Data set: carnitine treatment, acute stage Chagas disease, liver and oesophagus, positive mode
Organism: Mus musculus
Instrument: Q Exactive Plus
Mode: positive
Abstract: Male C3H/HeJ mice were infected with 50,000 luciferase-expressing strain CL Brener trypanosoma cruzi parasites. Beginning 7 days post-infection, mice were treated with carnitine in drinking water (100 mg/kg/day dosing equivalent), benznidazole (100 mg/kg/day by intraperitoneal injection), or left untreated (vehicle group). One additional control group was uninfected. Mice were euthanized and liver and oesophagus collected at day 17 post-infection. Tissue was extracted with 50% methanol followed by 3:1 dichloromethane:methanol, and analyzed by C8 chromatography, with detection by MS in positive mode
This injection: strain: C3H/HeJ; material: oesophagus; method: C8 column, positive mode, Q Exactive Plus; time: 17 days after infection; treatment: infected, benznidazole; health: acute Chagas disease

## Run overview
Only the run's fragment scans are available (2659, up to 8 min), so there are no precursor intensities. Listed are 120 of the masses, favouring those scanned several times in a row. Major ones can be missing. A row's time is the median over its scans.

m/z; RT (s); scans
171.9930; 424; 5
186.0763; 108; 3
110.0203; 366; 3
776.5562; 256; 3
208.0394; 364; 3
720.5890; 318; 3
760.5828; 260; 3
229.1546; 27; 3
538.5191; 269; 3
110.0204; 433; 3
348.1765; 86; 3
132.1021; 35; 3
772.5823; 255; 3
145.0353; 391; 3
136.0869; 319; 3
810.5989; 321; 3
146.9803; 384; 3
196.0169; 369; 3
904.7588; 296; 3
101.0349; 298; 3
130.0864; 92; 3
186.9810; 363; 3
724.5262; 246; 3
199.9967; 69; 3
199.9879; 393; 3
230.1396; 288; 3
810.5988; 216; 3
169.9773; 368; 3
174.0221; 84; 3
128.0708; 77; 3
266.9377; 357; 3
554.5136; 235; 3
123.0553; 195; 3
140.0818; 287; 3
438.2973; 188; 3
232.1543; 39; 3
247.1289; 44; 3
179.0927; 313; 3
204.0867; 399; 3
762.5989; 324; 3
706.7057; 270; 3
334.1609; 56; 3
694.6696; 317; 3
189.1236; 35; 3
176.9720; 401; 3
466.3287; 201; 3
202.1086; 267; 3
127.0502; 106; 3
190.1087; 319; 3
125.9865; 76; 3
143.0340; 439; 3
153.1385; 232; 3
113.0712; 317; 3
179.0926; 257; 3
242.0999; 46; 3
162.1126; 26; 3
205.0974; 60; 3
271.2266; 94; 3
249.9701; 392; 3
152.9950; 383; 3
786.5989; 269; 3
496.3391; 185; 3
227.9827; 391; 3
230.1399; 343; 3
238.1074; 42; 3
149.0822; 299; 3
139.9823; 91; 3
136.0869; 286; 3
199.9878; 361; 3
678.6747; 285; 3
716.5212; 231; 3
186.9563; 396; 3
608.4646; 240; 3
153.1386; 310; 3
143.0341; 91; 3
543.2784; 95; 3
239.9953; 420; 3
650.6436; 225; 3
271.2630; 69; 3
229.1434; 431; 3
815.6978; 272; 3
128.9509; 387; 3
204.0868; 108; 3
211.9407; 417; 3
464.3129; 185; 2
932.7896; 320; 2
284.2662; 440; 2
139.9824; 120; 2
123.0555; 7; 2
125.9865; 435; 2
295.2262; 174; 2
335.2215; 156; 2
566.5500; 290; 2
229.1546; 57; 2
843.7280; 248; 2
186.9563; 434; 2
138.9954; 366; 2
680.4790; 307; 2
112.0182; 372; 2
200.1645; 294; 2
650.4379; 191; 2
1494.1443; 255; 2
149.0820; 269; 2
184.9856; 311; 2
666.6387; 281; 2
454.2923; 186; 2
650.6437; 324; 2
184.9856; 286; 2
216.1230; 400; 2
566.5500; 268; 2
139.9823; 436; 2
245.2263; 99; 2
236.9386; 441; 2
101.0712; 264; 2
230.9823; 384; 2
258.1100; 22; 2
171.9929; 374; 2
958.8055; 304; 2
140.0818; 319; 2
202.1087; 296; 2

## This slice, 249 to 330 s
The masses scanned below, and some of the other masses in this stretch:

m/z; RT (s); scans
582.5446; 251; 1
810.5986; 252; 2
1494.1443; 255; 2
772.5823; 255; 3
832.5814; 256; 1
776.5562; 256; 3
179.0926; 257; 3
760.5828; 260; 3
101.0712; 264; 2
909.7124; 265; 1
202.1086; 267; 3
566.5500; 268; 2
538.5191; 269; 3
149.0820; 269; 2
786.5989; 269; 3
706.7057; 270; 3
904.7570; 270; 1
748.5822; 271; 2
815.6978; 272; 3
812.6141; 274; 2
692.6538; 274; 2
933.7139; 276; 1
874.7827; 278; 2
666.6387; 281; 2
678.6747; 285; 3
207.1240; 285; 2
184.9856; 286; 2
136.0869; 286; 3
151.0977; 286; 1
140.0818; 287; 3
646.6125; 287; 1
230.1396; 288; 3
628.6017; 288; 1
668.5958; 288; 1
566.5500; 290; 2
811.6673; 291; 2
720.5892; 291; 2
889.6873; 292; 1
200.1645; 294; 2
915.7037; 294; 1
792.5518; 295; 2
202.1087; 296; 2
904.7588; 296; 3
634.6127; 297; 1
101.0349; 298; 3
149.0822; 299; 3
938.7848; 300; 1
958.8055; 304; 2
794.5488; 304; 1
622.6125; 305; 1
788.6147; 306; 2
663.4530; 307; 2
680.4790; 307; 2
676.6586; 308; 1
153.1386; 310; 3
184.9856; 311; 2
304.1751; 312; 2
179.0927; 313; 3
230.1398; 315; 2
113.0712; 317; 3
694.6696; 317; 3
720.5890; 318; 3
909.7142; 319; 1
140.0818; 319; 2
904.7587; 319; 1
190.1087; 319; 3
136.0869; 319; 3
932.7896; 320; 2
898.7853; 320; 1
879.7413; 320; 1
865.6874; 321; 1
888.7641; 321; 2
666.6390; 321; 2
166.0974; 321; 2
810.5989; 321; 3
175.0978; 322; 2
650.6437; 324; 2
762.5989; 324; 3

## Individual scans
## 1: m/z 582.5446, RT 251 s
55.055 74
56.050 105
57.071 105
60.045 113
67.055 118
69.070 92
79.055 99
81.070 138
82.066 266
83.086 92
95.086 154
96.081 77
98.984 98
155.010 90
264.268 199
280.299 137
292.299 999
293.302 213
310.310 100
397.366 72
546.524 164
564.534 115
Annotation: Ion formula C36H72NO4+; adduct and structure open.
Fragment ions:
  m/z 55.055 C4H7+
  m/z 56.050 C3H6N+
  m/z 57.071 C4H9+
  m/z 60.045 C2H6NO+
  m/z 67.055 C5H7+
  m/z 69.070 C5H9+
  m/z 79.055 C6H7+
  m/z 81.070 C6H9+
  m/z 82.066 C5H8N+
  m/z 83.086 C6H11+
  m/z 95.086 C7H11+
  m/z 96.081 C6H10N+
  m/z 264.268 C18H34N+
  m/z 280.299 C19H38N+
  m/z 310.310 C20H40NO+
  m/z 546.524 C36H68NO2+ (2 H2O lost)
  m/z 564.534 C36H70NO3+ (H2O lost)

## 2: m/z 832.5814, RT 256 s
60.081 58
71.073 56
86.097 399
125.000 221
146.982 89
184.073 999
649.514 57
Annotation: Tentative composition C46H84NNaO8P+.
Fragment ions:
  m/z 60.081 C3H10N+
  m/z 86.097 C5H12N+
  m/z 146.982 C2H5NaO4P+

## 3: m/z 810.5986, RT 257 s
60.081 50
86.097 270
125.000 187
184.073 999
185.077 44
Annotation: phosphatidylcholine; PC 38:4; C46H84NO8P; [M+H]+. Sum composition; the individual chains are not resolved.
Fragment ions:
  m/z 60.081 C3H10N+
  m/z 86.097 C5H12N+
  m/z 125.000 C2H6O4P+
  m/z 184.073 C5H15NO4P+

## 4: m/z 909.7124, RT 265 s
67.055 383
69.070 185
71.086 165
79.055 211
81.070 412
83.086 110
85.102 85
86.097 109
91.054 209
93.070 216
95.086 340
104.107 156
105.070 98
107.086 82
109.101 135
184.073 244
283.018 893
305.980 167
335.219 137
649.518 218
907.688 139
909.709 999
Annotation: By mass alone: 109.101 C8H13+, 107.086 C8H11+, 105.070 C8H9+, 104.107 C5H14NO+, 95.086 C7H11+, 93.070 C7H9+, 91.054 C7H7+, 86.097 C5H12N+, 85.102 C6H13+, 83.086 C6H11+, 81.070 C6H9+, 79.055 C6H7+, 71.086 C5H11+, 69.070 C5H9+, 67.055 C5H7+.

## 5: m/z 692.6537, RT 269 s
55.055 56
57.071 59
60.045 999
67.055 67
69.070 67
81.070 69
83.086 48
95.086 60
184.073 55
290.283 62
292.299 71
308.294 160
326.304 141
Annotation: Tentative composition C44H86NO4+.
Fragment ions:
  m/z 55.055 C4H7+
  m/z 57.071 C4H9+
  m/z 60.045 C2H6NO+
  m/z 67.055 C5H7+
  m/z 69.070 C5H9+
  m/z 81.070 C6H9+
  m/z 83.086 C6H11+
  m/z 95.086 C7H11+
  m/z 292.299 C20H38N+

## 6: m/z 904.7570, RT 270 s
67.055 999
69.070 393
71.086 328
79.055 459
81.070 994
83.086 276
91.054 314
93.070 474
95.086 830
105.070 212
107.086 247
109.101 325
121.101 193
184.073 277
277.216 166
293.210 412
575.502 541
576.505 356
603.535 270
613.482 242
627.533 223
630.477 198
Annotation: Tentative composition C55H102NO8+.
Fragment ions:
  m/z 67.055 C5H7+
  m/z 69.070 C5H9+
  m/z 71.086 C5H11+
  m/z 79.055 C6H7+
  m/z 81.070 C6H9+
  m/z 83.086 C6H11+
  m/z 91.054 C7H7+
  m/z 93.070 C7H9+
  m/z 95.086 C7H11+
  m/z 105.070 C8H9+
  m/z 107.086 C8H11+
  m/z 109.101 C8H13+
  m/z 121.101 C9H13+
  m/z 277.216 C18H29O2+
  m/z 293.210 C18H29O3+
  m/z 575.502 C37H67O4+
  m/z 603.535 C39H71O4+

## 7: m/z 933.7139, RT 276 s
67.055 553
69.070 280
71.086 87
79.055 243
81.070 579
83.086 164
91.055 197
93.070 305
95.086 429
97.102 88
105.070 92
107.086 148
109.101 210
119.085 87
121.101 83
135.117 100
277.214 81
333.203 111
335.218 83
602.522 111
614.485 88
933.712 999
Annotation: By mass alone: 135.117 C10H15+, 121.101 C9H13+, 119.085 C9H11+, 109.101 C8H13+, 107.086 C8H11+, 105.070 C8H9+, 97.102 C7H13+, 95.086 C7H11+, 93.070 C7H9+, 91.055 C7H7+, 83.086 C6H11+, 81.070 C6H9+, 79.055 C6H7+, 71.086 C5H11+, 69.070 C5H9+, 67.055 C5H7+.

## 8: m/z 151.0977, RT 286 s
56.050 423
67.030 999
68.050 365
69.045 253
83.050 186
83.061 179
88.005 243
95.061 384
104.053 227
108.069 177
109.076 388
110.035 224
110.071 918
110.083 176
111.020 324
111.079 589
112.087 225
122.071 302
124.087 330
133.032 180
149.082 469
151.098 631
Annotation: Ion formula C7H11N4+; adduct and structure open.
Fragment ions:
  m/z 56.050 C3H6N+ (C4H5N3 lost)
  m/z 67.030 C3H3N2+ (C4H8N2 lost)
  m/z 68.050 C4H6N+ (C3H5N3 lost)
  m/z 69.045 C3H5N2+ (C4H6N2 lost)
  m/z 83.061 C4H7N2+ (C3H4N2 lost)
  m/z 95.061 C5H7N2+ (C2H4N2 lost)
  m/z 108.069 C6H8N2+•
  m/z 109.076 C6H9N2+ (CH2N2 lost)
  m/z 110.071 C5H8N3+ (C2H3N lost)
  m/z 112.087 C5H10N3+ (C2HN lost)
  m/z 122.071 C6H8N3+ (CH3N lost)
  m/z 124.087 C6H10N3+ (HCN lost)
  m/z 151.098 C7H11N4+ precursor

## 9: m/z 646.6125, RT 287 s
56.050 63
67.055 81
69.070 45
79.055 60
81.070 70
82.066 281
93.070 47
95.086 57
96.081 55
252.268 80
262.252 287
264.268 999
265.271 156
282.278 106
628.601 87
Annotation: Lipid: Cer 18:1;O2/24:2 (C42H79NO3, [M+H]+). Double-bond positions are not determined.
Fragment ions:
  m/z 56.050 C3H6N+
  m/z 67.055 C5H7+
  m/z 69.070 C5H9+
  m/z 79.055 C6H7+
  m/z 81.070 C6H9+
  m/z 82.066 C5H8N+
  m/z 93.070 C7H9+
  m/z 95.086 C7H11+
  m/z 96.081 C6H10N+
  m/z 628.601 C42H78NO2+ (H2O lost)

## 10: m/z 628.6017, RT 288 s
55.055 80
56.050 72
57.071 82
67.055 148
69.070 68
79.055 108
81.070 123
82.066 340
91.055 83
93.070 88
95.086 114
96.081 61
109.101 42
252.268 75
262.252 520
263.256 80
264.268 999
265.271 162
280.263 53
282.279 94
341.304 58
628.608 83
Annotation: Comes out with scan 9, and the two masses fit one molecule, C42H79NO3, as [M+H]+ there and [M+H-H2O]+ here. Level 3: Cer 42:3;O2 | C42H79NO3 | [M+H-H2O]+.
Fragment ions:
  m/z 55.055 C4H7+
  m/z 56.050 C3H6N+
  m/z 57.071 C4H9+
  m/z 67.055 C5H7+
  m/z 69.070 C5H9+
  m/z 79.055 C6H7+
  m/z 81.070 C6H9+
  m/z 82.066 C5H8N+
  m/z 91.055 C7H7+
  m/z 93.070 C7H9+
  m/z 95.086 C7H11+
  m/z 96.081 C6H10N+
  m/z 109.101 C8H13+
  m/z 252.268 C17H34N+
  m/z 262.252 C18H32N+
  m/z 264.268 C18H34N+
  m/z 280.263 C18H34NO+
  m/z 282.279 C18H36NO+
  m/z 628.608 C42H78NO2+ precursor

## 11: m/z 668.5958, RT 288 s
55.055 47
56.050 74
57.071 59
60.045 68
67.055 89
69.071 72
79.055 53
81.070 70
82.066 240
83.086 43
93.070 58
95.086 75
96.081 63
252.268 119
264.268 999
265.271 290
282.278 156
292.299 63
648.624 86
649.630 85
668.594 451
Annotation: Appears at about the same time as scan 9, and together they fit one molecule, C42H79NO3, as [M+H]+ there and [M+Na]+ here. Lipid Cer 42:3;O2 (C42H79NO3, [M+Na]+); chains and positions are not fixed. This ion alone may not settle the call.
Fragment ions:
  m/z 55.055 C4H7+
  m/z 56.050 C3H6N+
  m/z 57.071 C4H9+
  m/z 60.045 C2H6NO+
  m/z 67.055 C5H7+
  m/z 69.071 C5H9+
  m/z 79.055 C6H7+
  m/z 81.070 C6H9+
  m/z 82.066 C5H8N+
  m/z 83.086 C6H11+
  m/z 93.070 C7H9+
  m/z 95.086 C7H11+
  m/z 96.081 C6H10N+
  m/z 252.268 C17H34N+
  m/z 264.268 C18H34N+
  m/z 668.594 C42H79NNaO3+ precursor

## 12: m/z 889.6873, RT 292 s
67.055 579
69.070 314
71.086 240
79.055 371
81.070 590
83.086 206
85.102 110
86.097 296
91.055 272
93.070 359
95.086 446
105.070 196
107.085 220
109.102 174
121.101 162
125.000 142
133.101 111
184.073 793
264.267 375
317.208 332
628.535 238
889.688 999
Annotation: By mass alone: 133.101 C10H13+, 121.101 C9H13+, 109.102 C8H13+, 107.085 C8H11+, 105.070 C8H9+, 95.086 C7H11+, 93.070 C7H9+, 91.055 C7H7+, 86.097 C5H12N+, 85.102 C6H13+, 83.086 C6H11+, 81.070 C6H9+, 79.055 C6H7+, 71.086 C5H11+, 69.070 C5H9+, 67.055 C5H7+.

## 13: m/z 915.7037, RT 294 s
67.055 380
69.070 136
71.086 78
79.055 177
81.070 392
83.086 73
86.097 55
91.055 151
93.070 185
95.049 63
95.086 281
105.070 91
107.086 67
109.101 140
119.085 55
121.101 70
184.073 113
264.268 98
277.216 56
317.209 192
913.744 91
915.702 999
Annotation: By mass alone: 121.101 C9H13+, 119.085 C9H11+, 109.101 C8H13+, 107.086 C8H11+, 105.070 C8H9+, 95.086 C7H11+, 95.049 C6H7O+, 93.070 C7H9+, 91.055 C7H7+, 86.097 C5H12N+, 83.086 C6H11+, 81.070 C6H9+, 79.055 C6H7+, 71.086 C5H11+, 69.070 C5H9+, 67.055 C5H7+.

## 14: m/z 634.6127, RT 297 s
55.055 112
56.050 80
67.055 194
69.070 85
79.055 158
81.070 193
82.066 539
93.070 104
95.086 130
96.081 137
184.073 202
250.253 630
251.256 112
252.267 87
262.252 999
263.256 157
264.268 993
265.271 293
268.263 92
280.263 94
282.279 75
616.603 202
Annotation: Fragments are those of a ceramide. Mass fits Cer 41:2;O2, C41H79NO3, as [M+H]+. Only the total of carbons and double bonds is known.
Fragment ions:
  m/z 55.055 C4H7+
  m/z 56.050 C3H6N+
  m/z 67.055 C5H7+
  m/z 69.070 C5H9+
  m/z 79.055 C6H7+
  m/z 81.070 C6H9+
  m/z 82.066 C5H8N+
  m/z 93.070 C7H9+
  m/z 95.086 C7H11+
  m/z 96.081 C6H10N+
  m/z 250.253 C17H32N+
  m/z 262.252 C18H32N+
  m/z 264.268 C18H34N+
  m/z 268.263 C17H34NO+
  m/z 280.263 C18H34NO+
  m/z 282.279 C18H36NO+
  m/z 616.603 C41H78NO2+ (H2O lost)

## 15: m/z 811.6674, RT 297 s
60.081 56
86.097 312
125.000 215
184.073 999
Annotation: sphingomyelin; SM 42:3;O2; C47H91N2O6P; [M+H]+.
Fragment ions:
  m/z 60.081 C3H10N+
  m/z 86.097 C5H12N+
  m/z 125.000 C2H6O4P+
  m/z 184.073 C5H15NO4P+

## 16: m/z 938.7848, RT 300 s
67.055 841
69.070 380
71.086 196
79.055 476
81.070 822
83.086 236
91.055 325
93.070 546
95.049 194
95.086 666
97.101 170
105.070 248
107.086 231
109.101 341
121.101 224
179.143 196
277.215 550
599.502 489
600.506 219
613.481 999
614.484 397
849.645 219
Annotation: By mass alone: 121.101 C9H13+, 109.101 C8H13+, 107.086 C8H11+, 105.070 C8H9+, 97.101 C7H13+, 95.086 C7H11+, 95.049 C6H7O+, 93.070 C7H9+, 91.055 C7H7+, 83.086 C6H11+, 81.070 C6H9+, 79.055 C6H7+, 71.086 C5H11+, 69.070 C5H9+, 67.055 C5H7+.

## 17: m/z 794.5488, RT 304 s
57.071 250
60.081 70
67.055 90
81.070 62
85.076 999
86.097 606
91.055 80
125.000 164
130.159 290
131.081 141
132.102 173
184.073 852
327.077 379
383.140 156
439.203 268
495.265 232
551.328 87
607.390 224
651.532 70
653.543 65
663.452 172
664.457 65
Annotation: By mass alone: 131.081 C5H11N2O2+, 130.159 C8H20N+, 91.055 C7H7+, 86.097 C5H12N+, 85.076 C4H9N2+, 81.070 C6H9+, 67.055 C5H7+, 60.081 C3H10N+, 57.071 C4H9+.

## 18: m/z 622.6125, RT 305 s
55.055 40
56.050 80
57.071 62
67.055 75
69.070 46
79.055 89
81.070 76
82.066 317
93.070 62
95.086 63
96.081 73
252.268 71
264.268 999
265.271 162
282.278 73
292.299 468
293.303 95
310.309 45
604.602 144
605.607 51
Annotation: [M+H]+ of Cer 40:1;O2, C40H79NO3 (rule-based lipid annotation).
Fragment ions:
  m/z 55.055 C4H7+
  m/z 56.050 C3H6N+
  m/z 57.071 C4H9+
  m/z 67.055 C5H7+
  m/z 69.070 C5H9+
  m/z 79.055 C6H7+
  m/z 81.070 C6H9+
  m/z 82.066 C5H8N+
  m/z 93.070 C7H9+
  m/z 95.086 C7H11+
  m/z 96.081 C6H10N+
  m/z 252.268 C17H34N+
  m/z 282.278 C18H36NO+
  m/z 604.602 C40H78NO2+ (H2O lost)

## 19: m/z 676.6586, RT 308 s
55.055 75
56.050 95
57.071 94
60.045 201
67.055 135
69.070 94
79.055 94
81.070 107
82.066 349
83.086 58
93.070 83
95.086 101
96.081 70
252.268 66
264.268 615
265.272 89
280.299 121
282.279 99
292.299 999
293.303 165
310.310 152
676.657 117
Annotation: [M+H]+ of Cer 44:2;O2, C44H85NO3 (rule-based lipid annotation).
Fragment ions:
  m/z 55.055 C4H7+
  m/z 56.050 C3H6N+
  m/z 57.071 C4H9+
  m/z 60.045 C2H6NO+
  m/z 67.055 C5H7+
  m/z 69.070 C5H9+
  m/z 79.055 C6H7+
  m/z 81.070 C6H9+
  m/z 82.066 C5H8N+
  m/z 83.086 C6H11+
  m/z 93.070 C7H9+
  m/z 95.086 C7H11+
  m/z 96.081 C6H10N+
  m/z 264.268 C18H34N+
  m/z 282.279 C18H36NO+
  m/z 676.657 C44H86NO3+ precursor

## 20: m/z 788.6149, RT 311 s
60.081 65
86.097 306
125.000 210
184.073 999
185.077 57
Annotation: PC 36:1, C44H86NO8P, [M+H]+; phosphatidylcholine by its class-specific fragments. Only the total of carbons and double bonds is known.
Fragment ions:
  m/z 60.081 C3H10N+
  m/z 86.097 C5H12N+
  m/z 125.000 C2H6O4P+
  m/z 184.073 C5H15NO4P+

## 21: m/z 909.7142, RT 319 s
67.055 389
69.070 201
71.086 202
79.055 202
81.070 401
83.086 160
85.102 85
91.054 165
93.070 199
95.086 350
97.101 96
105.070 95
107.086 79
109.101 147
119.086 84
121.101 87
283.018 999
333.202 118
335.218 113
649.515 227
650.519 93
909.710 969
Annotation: By mass alone: 121.101 C9H13+, 119.086 C9H11+, 109.101 C8H13+, 107.086 C8H11+, 105.070 C8H9+, 97.101 C7H13+, 95.086 C7H11+, 93.070 C7H9+, 91.054 C7H7+, 85.102 C6H13+, 83.086 C6H11+, 81.070 C6H9+, 79.055 C6H7+, 71.086 C5H11+, 69.070 C5H9+, 67.055 C5H7+.

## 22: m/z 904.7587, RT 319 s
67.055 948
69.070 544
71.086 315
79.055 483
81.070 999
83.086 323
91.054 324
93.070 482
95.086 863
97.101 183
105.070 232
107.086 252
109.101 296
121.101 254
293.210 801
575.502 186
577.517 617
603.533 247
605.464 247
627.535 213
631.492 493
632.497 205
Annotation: Ion formula C55H102NO8+; adduct and structure open.
Fragment ions:
  m/z 67.055 C5H7+
  m/z 69.070 C5H9+
  m/z 71.086 C5H11+
  m/z 79.055 C6H7+
  m/z 81.070 C6H9+
  m/z 83.086 C6H11+
  m/z 91.054 C7H7+
  m/z 93.070 C7H9+
  m/z 95.086 C7H11+
  m/z 97.101 C7H13+
  m/z 105.070 C8H9+
  m/z 107.086 C8H11+
  m/z 109.101 C8H13+
  m/z 121.101 C9H13+
  m/z 575.502 C37H67O4+
  m/z 605.464 C36H63NO6+•
  m/z 627.535 C41H71O4+

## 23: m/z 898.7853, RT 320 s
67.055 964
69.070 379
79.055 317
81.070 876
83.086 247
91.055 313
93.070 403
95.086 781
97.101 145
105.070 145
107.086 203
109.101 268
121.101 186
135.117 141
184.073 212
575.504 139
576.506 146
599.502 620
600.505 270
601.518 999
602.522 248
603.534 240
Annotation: Lipid: TG 54:5 (C57H100O6, [M+NH4]+). Only the total of carbons and double bonds is known.
Fragment ions:
  m/z 67.055 C5H7+
  m/z 69.070 C5H9+
  m/z 79.055 C6H7+
  m/z 81.070 C6H9+
  m/z 83.086 C6H11+
  m/z 91.055 C7H7+
  m/z 93.070 C7H9+
  m/z 95.086 C7H11+
  m/z 97.101 C7H13+
  m/z 105.070 C8H9+
  m/z 107.086 C8H11+
  m/z 109.101 C8H13+
  m/z 121.101 C9H13+
  m/z 135.117 C10H15+
  m/z 575.504 C37H67O4+
  m/z 599.502 C39H67O4+
  m/z 601.518 C39H69O4+
  m/z 603.534 C39H71O4+

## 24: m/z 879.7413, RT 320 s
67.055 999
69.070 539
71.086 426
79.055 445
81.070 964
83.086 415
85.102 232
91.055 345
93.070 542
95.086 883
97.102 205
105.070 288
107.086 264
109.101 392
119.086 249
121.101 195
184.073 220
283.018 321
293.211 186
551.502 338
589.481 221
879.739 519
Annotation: By mass alone: 121.101 C9H13+, 119.086 C9H11+, 109.101 C8H13+, 107.086 C8H11+, 105.070 C8H9+, 97.102 C7H13+, 95.086 C7H11+, 93.070 C7H9+, 91.055 C7H7+, 85.102 C6H13+, 83.086 C6H11+, 81.070 C6H9+, 79.055 C6H7+, 71.086 C5H11+, 69.070 C5H9+, 67.055 C5H7+.

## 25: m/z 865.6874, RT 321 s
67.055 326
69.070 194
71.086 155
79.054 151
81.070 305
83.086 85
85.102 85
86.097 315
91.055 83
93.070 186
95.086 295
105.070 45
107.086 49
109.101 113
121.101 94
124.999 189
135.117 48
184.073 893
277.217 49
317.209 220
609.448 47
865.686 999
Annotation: By mass alone: 135.117 C10H15+, 121.101 C9H13+, 109.101 C8H13+, 107.086 C8H11+, 105.070 C8H9+, 95.086 C7H11+, 93.070 C7H9+, 91.055 C7H7+, 86.097 C5H12N+, 85.102 C6H13+, 83.086 C6H11+, 81.070 C6H9+, 79.054 C6H7+, 71.086 C5H11+, 69.070 C5H9+, 67.055 C5H7+.

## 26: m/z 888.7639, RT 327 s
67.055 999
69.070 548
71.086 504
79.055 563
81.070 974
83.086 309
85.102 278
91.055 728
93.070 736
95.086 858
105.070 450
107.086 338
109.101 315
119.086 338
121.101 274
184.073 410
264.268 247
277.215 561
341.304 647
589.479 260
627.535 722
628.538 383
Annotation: By mass alone: 121.101 C9H13+, 119.086 C9H11+, 109.101 C8H13+, 107.086 C8H11+, 105.070 C8H9+, 95.086 C7H11+, 93.070 C7H9+, 91.055 C7H7+, 85.102 C6H13+, 83.086 C6H11+, 81.070 C6H9+, 79.055 C6H7+, 71.086 C5H11+, 69.070 C5H9+, 67.055 C5H7+.

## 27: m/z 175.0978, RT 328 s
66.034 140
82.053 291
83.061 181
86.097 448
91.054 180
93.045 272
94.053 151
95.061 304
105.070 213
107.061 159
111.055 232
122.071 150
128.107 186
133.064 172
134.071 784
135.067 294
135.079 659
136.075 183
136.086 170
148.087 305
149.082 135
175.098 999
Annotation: Ion formula C9H11N4+; adduct and structure open.
Fragment ions:
  m/z 66.034 C4H4N+
  m/z 83.061 C4H7N2+ (C5H4N2 lost)
  m/z 91.054 C7H7+ (C2H4N4 lost)
  m/z 93.045 C5H5N2+ (C4H6N2 lost)
  m/z 94.053 C5H6N2+•
  m/z 95.061 C5H7N2+ (C4H4N2 lost)
  m/z 107.061 C6H7N2+ (C3H4N2 lost)
  m/z 122.071 C6H8N3+ (C3H3N lost)
  m/z 133.064 C7H7N3+•
  m/z 134.071 C7H8N3+ (C2H3N lost)
  m/z 135.067 C6H7N4+ (C3H4 lost)
  m/z 135.079 C7H9N3+•
  m/z 136.075 C6H8N4+•
  m/z 148.087 C8H10N3+ (HCN lost)
  m/z 149.082 C7H9N4+ (C2H2 lost)
  m/z 175.098 C9H11N4+ precursor

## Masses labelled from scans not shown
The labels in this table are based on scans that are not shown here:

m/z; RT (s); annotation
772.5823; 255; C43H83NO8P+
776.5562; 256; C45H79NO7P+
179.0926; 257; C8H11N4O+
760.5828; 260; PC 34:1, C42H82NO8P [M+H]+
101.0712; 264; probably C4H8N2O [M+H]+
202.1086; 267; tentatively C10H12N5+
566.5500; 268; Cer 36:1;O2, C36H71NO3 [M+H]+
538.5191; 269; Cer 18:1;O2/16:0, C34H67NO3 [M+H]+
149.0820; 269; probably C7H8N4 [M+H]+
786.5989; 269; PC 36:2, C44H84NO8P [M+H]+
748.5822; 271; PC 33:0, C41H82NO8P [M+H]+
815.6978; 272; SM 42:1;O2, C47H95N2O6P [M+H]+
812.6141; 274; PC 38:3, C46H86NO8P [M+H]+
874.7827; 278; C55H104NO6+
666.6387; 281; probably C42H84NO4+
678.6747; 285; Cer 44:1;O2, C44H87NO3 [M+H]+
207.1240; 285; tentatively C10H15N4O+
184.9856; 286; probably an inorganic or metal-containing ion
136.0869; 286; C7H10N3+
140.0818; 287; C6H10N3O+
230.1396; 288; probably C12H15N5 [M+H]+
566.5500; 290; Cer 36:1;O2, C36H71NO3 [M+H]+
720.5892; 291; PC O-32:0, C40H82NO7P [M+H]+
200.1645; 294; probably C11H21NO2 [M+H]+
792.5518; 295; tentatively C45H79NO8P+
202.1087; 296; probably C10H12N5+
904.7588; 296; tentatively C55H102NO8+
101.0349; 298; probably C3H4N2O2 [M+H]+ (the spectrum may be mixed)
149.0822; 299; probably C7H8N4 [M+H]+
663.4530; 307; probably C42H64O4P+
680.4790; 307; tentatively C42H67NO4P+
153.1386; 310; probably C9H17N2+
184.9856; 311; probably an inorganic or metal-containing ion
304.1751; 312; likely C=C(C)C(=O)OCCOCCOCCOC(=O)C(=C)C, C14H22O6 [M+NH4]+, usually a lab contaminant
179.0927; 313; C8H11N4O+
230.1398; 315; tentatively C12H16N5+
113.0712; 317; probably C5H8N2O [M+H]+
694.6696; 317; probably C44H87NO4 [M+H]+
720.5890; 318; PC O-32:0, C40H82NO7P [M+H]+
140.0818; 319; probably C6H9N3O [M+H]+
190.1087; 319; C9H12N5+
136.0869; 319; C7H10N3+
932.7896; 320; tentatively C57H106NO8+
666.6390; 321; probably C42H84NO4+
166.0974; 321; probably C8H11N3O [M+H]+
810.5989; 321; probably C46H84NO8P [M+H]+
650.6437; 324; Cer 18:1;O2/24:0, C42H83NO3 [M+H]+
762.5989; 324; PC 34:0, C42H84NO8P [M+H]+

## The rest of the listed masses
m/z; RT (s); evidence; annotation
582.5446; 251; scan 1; C36H72NO4+
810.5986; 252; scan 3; PC 38:4, C46H84NO8P [M+H]+
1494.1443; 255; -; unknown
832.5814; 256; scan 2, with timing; probably [M+Na]+ of the molecule that gives 810.5986 (PC 38:4)
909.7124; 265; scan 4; unknown
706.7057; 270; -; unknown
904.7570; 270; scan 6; tentatively C55H102NO8+
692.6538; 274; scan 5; tentatively C44H86NO4+
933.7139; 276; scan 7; unknown
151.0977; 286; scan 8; C7H11N4+
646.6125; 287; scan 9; Cer 18:1;O2/24:2, C42H79NO3 [M+H]+
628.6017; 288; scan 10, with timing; probably [M+H-H2O]+ of the molecule that gives 646.6125 (Cer 18:1;O2/24:2)
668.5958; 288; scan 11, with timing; probably [M+Na]+ of the molecule that gives 646.6125 (Cer 18:1;O2/24:2)
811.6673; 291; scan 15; SM 42:3;O2, C47H91N2O6P [M+H]+
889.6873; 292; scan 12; unknown
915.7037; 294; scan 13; unknown
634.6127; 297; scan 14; Cer 41:2;O2, C41H79NO3 [M+H]+
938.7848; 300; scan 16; unknown
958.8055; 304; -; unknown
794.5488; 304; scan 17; unknown
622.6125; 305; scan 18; Cer 40:1;O2, C40H79NO3 [M+H]+
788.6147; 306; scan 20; PC 36:1, C44H86NO8P [M+H]+
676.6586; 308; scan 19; Cer 44:2;O2, C44H85NO3 [M+H]+
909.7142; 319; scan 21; unknown
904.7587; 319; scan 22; C55H102NO8+
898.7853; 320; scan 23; TG 54:5, C57H100O6 [M+NH4]+
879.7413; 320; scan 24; unknown
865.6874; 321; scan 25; unknown
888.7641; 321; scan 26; unknown
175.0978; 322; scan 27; C9H11N4+

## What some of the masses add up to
- At 252 s, 2 masses probably come from one molecule, PC 38:4 (C46H84NO8P): 810.5986 [M+H]+ and 832.5814 [M+Na]+.
- At 287 s, 3 masses probably come from one molecule, Cer 18:1;O2/24:2 (C42H79NO3): 646.6125 [M+H]+, 668.5958 [M+Na]+ and 628.6017 [M+H-H2O]+.